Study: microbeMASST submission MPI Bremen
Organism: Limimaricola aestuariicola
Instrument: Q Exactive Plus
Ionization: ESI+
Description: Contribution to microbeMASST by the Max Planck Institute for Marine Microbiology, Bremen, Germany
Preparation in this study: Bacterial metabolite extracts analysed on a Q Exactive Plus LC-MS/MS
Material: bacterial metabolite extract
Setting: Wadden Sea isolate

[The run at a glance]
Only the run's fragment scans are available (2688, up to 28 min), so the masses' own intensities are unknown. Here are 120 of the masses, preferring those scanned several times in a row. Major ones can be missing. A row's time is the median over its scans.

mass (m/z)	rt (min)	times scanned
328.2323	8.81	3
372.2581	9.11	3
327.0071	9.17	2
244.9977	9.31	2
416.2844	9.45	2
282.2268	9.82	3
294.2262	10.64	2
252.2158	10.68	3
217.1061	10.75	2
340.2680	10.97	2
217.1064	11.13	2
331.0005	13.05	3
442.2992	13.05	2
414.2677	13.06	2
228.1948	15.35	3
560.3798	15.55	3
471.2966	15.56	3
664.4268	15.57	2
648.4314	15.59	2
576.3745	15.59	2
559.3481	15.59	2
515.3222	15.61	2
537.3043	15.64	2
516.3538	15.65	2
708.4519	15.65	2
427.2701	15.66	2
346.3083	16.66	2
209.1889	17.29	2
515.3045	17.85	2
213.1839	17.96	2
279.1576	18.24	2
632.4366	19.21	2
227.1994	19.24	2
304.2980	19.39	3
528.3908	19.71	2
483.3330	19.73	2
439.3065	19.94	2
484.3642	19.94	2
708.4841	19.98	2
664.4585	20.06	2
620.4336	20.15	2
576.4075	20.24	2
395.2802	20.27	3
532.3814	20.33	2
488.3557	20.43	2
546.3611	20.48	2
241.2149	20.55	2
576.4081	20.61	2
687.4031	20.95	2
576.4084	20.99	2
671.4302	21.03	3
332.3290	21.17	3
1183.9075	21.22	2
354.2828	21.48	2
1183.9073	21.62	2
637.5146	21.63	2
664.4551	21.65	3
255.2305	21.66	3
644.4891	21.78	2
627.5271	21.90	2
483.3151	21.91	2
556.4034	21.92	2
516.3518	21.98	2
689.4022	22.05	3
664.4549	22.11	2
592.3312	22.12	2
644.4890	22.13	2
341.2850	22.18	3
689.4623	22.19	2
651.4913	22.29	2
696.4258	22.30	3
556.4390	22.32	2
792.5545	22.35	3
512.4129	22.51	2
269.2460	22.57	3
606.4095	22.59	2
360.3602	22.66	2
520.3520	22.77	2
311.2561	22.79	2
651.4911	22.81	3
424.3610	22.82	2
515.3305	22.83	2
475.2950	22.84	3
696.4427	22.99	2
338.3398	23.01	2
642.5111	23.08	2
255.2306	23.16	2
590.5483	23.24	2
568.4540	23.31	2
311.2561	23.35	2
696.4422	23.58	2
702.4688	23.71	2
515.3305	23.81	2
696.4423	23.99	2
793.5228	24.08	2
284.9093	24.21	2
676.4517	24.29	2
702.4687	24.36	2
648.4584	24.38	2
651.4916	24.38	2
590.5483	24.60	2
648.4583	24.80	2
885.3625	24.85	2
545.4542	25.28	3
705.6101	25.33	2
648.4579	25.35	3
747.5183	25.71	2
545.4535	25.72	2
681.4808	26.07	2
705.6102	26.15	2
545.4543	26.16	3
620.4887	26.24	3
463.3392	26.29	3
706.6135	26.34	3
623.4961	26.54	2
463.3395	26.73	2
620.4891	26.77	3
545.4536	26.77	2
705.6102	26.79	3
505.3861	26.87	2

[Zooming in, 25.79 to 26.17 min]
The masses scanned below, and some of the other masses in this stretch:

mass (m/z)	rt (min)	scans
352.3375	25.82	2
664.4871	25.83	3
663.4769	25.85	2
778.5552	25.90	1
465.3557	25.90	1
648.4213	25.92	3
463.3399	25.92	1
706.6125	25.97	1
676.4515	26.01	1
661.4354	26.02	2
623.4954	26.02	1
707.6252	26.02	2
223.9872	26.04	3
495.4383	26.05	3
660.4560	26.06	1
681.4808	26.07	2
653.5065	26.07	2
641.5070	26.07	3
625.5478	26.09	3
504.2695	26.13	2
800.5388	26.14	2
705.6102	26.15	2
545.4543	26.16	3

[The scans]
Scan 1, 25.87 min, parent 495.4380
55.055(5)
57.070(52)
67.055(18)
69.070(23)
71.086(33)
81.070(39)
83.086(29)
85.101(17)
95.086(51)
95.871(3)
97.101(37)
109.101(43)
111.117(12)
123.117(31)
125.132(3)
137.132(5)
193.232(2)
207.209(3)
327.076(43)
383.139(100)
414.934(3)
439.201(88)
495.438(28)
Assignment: Best ion formula, uncertain: C31H59O4+. Possibly formed in the source.
Peak assignments: m/z 495.438 C31H59O4+ precursor; m/z 137.132 C10H17+; m/z 123.117 C9H15+; m/z 111.117 C8H15+; m/z 109.101 C8H13+; m/z 97.101 C7H13+; m/z 95.086 C7H11+; m/z 85.101 C6H13+; m/z 83.086 C6H11+; m/z 81.070 C6H9+; m/z 71.086 C5H11+; m/z 69.070 C5H9+; m/z 67.055 C5H7+; m/z 57.070 C4H9+; m/z 55.055 C4H7+

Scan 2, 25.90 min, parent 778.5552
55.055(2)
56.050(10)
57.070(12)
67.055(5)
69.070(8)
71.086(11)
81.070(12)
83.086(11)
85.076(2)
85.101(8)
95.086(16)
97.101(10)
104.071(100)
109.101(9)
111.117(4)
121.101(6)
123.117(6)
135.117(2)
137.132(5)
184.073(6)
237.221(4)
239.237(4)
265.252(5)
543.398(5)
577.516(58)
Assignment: Best ion formula, uncertain: C41H81NO10P+.
Ranked candidates for C41H80NO10P [M+H]+: 0.18 CCCCCCCCC=CCCCCCCCC(=O)OC(COC(=O)CCCCCCCCCCCCCCC)COP(=O)(O)OCC(N)(CO)CO; 0.07 CCCCCCCCC=CCCCCCCCC(=O)OCC(COP(=O)(O)OCC(N)(CO)CO)OC(=O)CCCCCCCCCCCCCCC; 0.75 none of these
Peak assignments: m/z 577.516 C37H69O4+; m/z 265.252 C18H33O+; m/z 239.237 C16H31O+; m/z 184.073 C5H15NO4P+; m/z 137.132 C10H17+; m/z 123.117 C9H15+; m/z 121.101 C9H13+; m/z 109.101 C8H13+; m/z 104.071 C4H10NO2+; m/z 97.101 C7H13+; m/z 95.086 C7H11+; m/z 85.101 C6H13+; m/z 83.086 C6H11+; m/z 81.070 C6H9+; m/z 71.086 C5H11+; m/z 69.070 C5H9+; m/z 67.055 C5H7+; m/z 57.070 C4H9+; m/z 56.050 C3H6N+

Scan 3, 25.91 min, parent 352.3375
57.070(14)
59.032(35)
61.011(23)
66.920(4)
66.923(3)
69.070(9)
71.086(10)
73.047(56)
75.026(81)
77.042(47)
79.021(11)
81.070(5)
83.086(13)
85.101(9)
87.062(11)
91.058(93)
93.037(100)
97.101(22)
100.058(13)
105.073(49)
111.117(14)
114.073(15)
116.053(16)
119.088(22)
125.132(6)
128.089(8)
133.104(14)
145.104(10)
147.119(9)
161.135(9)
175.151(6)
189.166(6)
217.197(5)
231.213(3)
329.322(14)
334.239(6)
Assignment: Small ions: 125.132 C9H17+, 111.117 C8H15+, 97.101 C7H13+, 85.101 C6H13+, 83.086 C6H11+, 81.070 C6H9+, 71.086 C5H11+, 69.070 C5H9+, 57.070 C4H9+.

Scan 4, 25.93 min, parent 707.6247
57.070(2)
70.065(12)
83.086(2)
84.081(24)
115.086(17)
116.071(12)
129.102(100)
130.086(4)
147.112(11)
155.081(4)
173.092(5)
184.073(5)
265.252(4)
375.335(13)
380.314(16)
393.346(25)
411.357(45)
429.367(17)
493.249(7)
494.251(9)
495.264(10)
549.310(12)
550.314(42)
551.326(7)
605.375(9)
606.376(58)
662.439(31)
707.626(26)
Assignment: Best ion formula, uncertain: C43H83N2O5+.
Peak assignments: m/z 707.626 C43H83N2O5+ precursor; m/z 429.367 C24H49N2O4+; m/z 411.357 C24H47N2O3+; m/z 393.346 C24H45N2O2+; m/z 380.314 C23H42NO3+; m/z 375.335 C24H43N2O+; m/z 173.092 C7H13N2O3+; m/z 155.081 C7H11N2O2+; m/z 147.112 C6H15N2O2+; m/z 129.102 C6H13N2O+; m/z 116.071 C5H10NO2+; m/z 115.086 C5H11N2O+; m/z 84.081 C5H10N+; m/z 70.065 C4H8N+

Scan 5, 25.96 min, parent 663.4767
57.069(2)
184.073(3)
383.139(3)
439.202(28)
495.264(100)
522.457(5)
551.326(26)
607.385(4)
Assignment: Best ion formula, uncertain: C35H69NO8P+. What was isolated is the M+1 isotope of that ion.

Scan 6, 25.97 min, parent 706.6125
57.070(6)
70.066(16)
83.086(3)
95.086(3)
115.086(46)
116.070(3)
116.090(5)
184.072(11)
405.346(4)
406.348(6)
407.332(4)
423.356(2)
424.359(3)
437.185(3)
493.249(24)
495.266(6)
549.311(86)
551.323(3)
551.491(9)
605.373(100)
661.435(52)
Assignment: Best ion formula, uncertain: C43H81N2O5+. What was isolated is the M+1 isotope of that ion.

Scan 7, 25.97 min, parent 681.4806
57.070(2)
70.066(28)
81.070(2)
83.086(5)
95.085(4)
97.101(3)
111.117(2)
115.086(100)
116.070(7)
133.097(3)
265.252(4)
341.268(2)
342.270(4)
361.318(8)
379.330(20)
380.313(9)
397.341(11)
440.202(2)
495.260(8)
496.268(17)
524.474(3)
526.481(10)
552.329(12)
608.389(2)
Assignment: Small ions: 116.070 C5H10NO2+, 115.086 C5H11N2O+, 70.066 C4H8N+. Often a marker: 70.066 (proline immonium); isomers are possible.

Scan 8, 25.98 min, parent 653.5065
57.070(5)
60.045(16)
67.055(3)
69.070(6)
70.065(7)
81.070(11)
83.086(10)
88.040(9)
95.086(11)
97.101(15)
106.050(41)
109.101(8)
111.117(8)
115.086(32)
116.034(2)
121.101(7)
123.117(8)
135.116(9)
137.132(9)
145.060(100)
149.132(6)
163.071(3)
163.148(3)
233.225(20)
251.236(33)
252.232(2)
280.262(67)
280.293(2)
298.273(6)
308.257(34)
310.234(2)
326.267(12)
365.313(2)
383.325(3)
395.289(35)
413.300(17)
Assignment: Tentatively CCCCCC=CCCCCCCCC(=O)OC(CCCCCCCC)CCCCCCCC(=O)NCC(=O)NC(CO)C(=O)O or a related isomer (C37H68N2O7, [M+H]+). Class: Carboxylic acids and derivatives.
Peak assignments: m/z 413.300 C22H41N2O5+; m/z 395.289 C22H39N2O4+; m/z 308.257 C19H34NO2+; m/z 298.273 C18H36NO2+; m/z 280.262 C18H34NO+; m/z 251.236 C17H31O+; m/z 233.225 C17H29+; m/z 149.132 C11H17+; m/z 145.060 C5H9N2O3+; m/z 137.132 C10H17+; m/z 135.116 C10H15+; m/z 123.117 C9H15+; m/z 121.101 C9H13+; m/z 115.086 C5H11N2O+; m/z 111.117 C8H15+; m/z 109.101 C8H13+; m/z 106.050 C3H8NO3+; m/z 97.101 C7H13+; m/z 95.086 C7H11+; m/z 88.040 C3H6NO2+; m/z 83.086 C6H11+; m/z 81.070 C6H9+; m/z 70.065 C4H8N+; m/z 69.070 C5H9+; m/z 60.045 C2H6NO+; m/z 57.070 C4H9+

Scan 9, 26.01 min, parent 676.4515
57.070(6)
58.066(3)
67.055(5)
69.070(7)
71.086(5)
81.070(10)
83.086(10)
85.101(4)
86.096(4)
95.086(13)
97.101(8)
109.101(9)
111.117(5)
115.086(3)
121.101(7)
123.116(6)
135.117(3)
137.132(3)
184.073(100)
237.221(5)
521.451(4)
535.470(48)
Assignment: Small ions: 123.116 C9H15+, 121.101 C9H13+, 109.101 C8H13+, 97.101 C7H13+, 95.086 C7H11+, 83.086 C6H11+, 81.070 C6H9+, 71.086 C5H11+, 69.070 C5H9+, 67.055 C5H7+, 57.070 C4H9+.

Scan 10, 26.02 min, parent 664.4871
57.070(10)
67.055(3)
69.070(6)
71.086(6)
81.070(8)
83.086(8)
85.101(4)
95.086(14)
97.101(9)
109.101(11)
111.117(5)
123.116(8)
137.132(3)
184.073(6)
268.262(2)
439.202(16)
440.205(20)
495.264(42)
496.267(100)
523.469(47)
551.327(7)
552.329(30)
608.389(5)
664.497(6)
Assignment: Ion formula C35H71NO8P+; adduct and structure open. Some main peaks are unassigned, so the spectrum may be mixed.

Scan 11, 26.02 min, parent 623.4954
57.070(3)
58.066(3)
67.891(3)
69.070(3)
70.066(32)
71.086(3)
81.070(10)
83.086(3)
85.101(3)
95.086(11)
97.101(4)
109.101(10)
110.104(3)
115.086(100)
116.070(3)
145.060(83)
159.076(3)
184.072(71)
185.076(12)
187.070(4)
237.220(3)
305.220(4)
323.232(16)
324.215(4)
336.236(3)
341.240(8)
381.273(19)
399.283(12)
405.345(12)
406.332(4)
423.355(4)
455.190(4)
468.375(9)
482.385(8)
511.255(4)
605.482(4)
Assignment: Small ions: 145.060 C5H9N2O3+, 115.086 C5H11N2O+, 109.101 C8H13+, 95.086 C7H11+, 81.070 C6H9+, 70.066 C4H8N+. Often a marker: 70.066 (proline immonium); isomers are possible.

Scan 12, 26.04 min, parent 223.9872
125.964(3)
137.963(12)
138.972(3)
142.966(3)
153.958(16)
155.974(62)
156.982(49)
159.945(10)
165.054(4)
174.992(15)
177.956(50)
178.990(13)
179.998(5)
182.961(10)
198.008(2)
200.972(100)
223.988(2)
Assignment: Likely inorganic or metal-containing ion.

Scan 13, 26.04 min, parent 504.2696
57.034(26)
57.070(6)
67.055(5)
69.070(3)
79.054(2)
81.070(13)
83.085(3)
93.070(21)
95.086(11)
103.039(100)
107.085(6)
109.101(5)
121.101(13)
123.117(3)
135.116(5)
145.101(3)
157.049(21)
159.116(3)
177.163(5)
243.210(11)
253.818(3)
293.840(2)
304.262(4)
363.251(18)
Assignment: Best ion formula, uncertain: C24H43NO8P+. Class: Glycerophospholipids.
Peak assignments: m/z 243.210 C18H27+; m/z 177.163 C13H21+; m/z 157.049 C7H9O4+; m/z 135.116 C10H15+; m/z 121.101 C9H13+; m/z 109.101 C8H13+; m/z 107.085 C8H11+; m/z 103.039 C4H7O3+; m/z 95.086 C7H11+; m/z 93.070 C7H9+; m/z 81.070 C6H9+; m/z 67.055 C5H7+; m/z 57.070 C4H9+; m/z 57.034 C3H5O+

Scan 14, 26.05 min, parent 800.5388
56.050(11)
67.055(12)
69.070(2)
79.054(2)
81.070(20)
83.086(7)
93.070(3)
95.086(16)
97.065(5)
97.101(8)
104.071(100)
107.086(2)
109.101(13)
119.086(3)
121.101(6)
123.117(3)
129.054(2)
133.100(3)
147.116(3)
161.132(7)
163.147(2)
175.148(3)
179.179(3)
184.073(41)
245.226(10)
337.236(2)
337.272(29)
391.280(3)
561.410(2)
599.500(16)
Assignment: Best ion formula, uncertain: C41H80NNaO10P+. This ion alone may not settle the call.
Peak assignments: m/z 245.226 C18H29+; m/z 161.132 C12H17+; m/z 121.101 C9H13+; m/z 109.101 C8H13+; m/z 104.071 C4H10NO2+; m/z 97.101 C7H13+; m/z 97.065 C6H9O+; m/z 95.086 C7H11+; m/z 83.086 C6H11+; m/z 81.070 C6H9+; m/z 67.055 C5H7+; m/z 56.050 C3H6N+

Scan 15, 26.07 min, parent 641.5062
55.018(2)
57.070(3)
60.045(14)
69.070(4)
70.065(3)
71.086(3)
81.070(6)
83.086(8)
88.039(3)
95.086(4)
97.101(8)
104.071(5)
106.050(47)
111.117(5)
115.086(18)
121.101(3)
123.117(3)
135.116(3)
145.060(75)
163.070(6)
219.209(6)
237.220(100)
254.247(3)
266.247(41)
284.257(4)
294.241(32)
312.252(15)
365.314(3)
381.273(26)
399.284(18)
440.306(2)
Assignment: C36H69N2O7+; most likely C36H68N2O7 as [M+H]+. No structure assigned. Class: Carboxylic acids and derivatives.
Ranked candidates for C36H68N2O7 [M+H]+: 0.10 CC(C)CCCCCCCCCCCC(=O)OC(CCCCCCCCCCC(C)C)CC(=O)NCC(=O)NC(CO)C(=O)O; 0.08 Topostin D (D640), CCCCCCCCCCCCCC(CC(=O)NCC(=O)NC(CO)C(=O)O)OC(=O)CCCCCCCCCCCC(C)C; 0.82 none of these
Peak assignments: m/z 399.284 C21H39N2O5+; m/z 381.273 C21H37N2O4+; m/z 312.252 C18H34NO3+; m/z 294.241 C18H32NO2+; m/z 266.247 C17H32NO+; m/z 237.220 C16H29O+; m/z 219.209 C16H27+; m/z 163.070 C5H11N2O4+; m/z 145.060 C5H9N2O3+; m/z 115.086 C5H11N2O+; m/z 111.117 C8H15+; m/z 106.050 C3H8NO3+; m/z 104.071 C4H10NO2+; m/z 97.101 C7H13+; m/z 95.086 C7H11+; m/z 83.086 C6H11+; m/z 81.070 C6H9+; m/z 69.070 C5H9+; m/z 60.045 C2H6NO+

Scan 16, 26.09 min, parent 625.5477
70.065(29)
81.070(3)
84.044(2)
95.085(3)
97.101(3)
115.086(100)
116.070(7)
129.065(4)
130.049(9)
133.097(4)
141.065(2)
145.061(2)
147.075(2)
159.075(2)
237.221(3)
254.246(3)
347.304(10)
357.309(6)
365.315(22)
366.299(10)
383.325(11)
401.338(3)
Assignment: C37H73N2O5+; most likely C37H72N2O5 as [M+H]+. No structure assigned. Class: Carboxylic acids and derivatives.
Ranked candidates for C37H72N2O5 [M+H]+: 0.15 Ornithine-containing lipid, CC(C)CCCCCCCCCCCC(=O)OC(CCCCCCCCCCCC(C)C)CC(=O)NC(CCCN)C(=O)O; 0.06 CCCCCCCCCCCCCCC(CC(=O)NC(CCCN)C(=O)O)OC(=O)CCCCCCCCCCCC(C)C (in silico); 0.03 CCCCCCCCCCCCCCC(=O)OC(CCCCCCCCCCCCCC)CC(=O)NC(CCCN)C(=O)O (in silico); 0.76 none of these
Peak assignments: m/z 383.325 C22H43N2O3+; m/z 366.299 C22H40NO3+; m/z 365.315 C22H41N2O2+; m/z 133.097 C5H13N2O2+; m/z 130.049 C5H8NO3+; m/z 129.065 C5H9N2O2+; m/z 116.070 C5H10NO2+; m/z 115.086 C5H11N2O+; m/z 70.065 C4H8N+

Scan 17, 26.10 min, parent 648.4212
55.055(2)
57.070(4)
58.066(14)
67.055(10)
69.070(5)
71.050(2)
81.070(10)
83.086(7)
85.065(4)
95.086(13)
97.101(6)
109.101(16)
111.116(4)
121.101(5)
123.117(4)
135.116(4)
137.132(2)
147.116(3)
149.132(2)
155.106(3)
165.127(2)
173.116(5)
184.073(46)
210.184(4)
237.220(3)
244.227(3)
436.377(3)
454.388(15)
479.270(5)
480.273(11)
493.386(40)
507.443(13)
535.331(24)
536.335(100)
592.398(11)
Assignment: C33H63NO9P+; most likely C33H62NO9P as [M+H]+. No structure assigned.
Ranked candidates for C33H62NO9P [M+H]+: 0.18 CCCCCCCCC=CCCCCCCCC(=O)OCC(COP(=O)(O)OCCNC)OC(=O)CCCCCCCC=O (in silico); 0.82 none of these
Peak assignments: m/z 592.398 C30H59NO8P+ (loss of C3H4O); m/z 536.335 C26H51NO8P+; m/z 493.386 C30H53O5+; m/z 480.273 C22H43NO8P+; m/z 454.388 C27H52NO4+; m/z 210.184 C13H24NO+; m/z 184.073 C5H15NO4P+; m/z 173.116 C9H17O3+; m/z 135.116 C10H15+; m/z 123.117 C9H15+; m/z 121.101 C9H13+; m/z 109.101 C8H13+; m/z 97.101 C7H13+; m/z 95.086 C7H11+; m/z 83.086 C6H11+; m/z 81.070 C6H9+; m/z 69.070 C5H9+; m/z 67.055 C5H7+; m/z 58.066 C3H8N+; m/z 57.070 C4H9+

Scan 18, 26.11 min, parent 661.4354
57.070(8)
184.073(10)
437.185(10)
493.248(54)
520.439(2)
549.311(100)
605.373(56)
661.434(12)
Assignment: Small ions: 57.070 C4H9+. Tentative formulas, best first: C42H62O4P+, score 0.44.

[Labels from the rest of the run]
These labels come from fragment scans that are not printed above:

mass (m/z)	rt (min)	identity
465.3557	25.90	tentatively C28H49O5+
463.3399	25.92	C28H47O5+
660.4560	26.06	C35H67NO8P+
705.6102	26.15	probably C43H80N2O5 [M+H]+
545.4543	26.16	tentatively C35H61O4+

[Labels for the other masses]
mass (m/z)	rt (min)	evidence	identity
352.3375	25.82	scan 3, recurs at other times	not assigned (perhaps background, or a peak's tail)
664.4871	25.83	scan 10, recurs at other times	probably C35H71NO8P+ (the spectrum may be mixed) (perhaps background, or a peak's tail)
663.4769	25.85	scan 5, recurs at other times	perhaps an isotope peak of C35H69NO8P+ (perhaps background, or a peak's tail)
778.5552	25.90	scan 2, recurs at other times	tentatively C41H81NO10P+ (perhaps background, or a peak's tail)
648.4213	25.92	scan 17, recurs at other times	probably C33H62NO9P [M+H]+ (perhaps background, or a peak's tail)
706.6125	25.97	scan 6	perhaps an isotope peak of C43H81N2O5+
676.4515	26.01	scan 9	not assigned
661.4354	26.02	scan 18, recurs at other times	not assigned (perhaps background, or a peak's tail)
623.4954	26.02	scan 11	not assigned
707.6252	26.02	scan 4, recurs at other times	tentatively C43H83N2O5+ (perhaps background, or a peak's tail)
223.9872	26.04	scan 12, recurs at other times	probably an inorganic or metal-containing ion (perhaps background, or a peak's tail)
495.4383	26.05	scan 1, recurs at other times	tentatively C31H59O4+ (perhaps background, or a peak's tail)
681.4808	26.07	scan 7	not assigned
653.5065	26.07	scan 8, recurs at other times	tentatively CCCCCC=CCCCCCCCC(=O)OC(CCCCCCCC)CCCCCCCC(=O)NCC(=O)NC(CO)C(=O)O or an isomer, C37H68N2O7 [M+H]+ (perhaps background, or a peak's tail)
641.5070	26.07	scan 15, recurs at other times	probably C36H68N2O7 [M+H]+ (perhaps background, or a peak's tail)
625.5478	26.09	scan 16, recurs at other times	probably C37H72N2O5 [M+H]+ (perhaps background, or a peak's tail)
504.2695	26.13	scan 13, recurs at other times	tentatively C24H43NO8P+ (perhaps background, or a peak's tail)
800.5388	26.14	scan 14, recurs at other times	tentatively C41H80NNaO10P+ (perhaps background, or a peak's tail)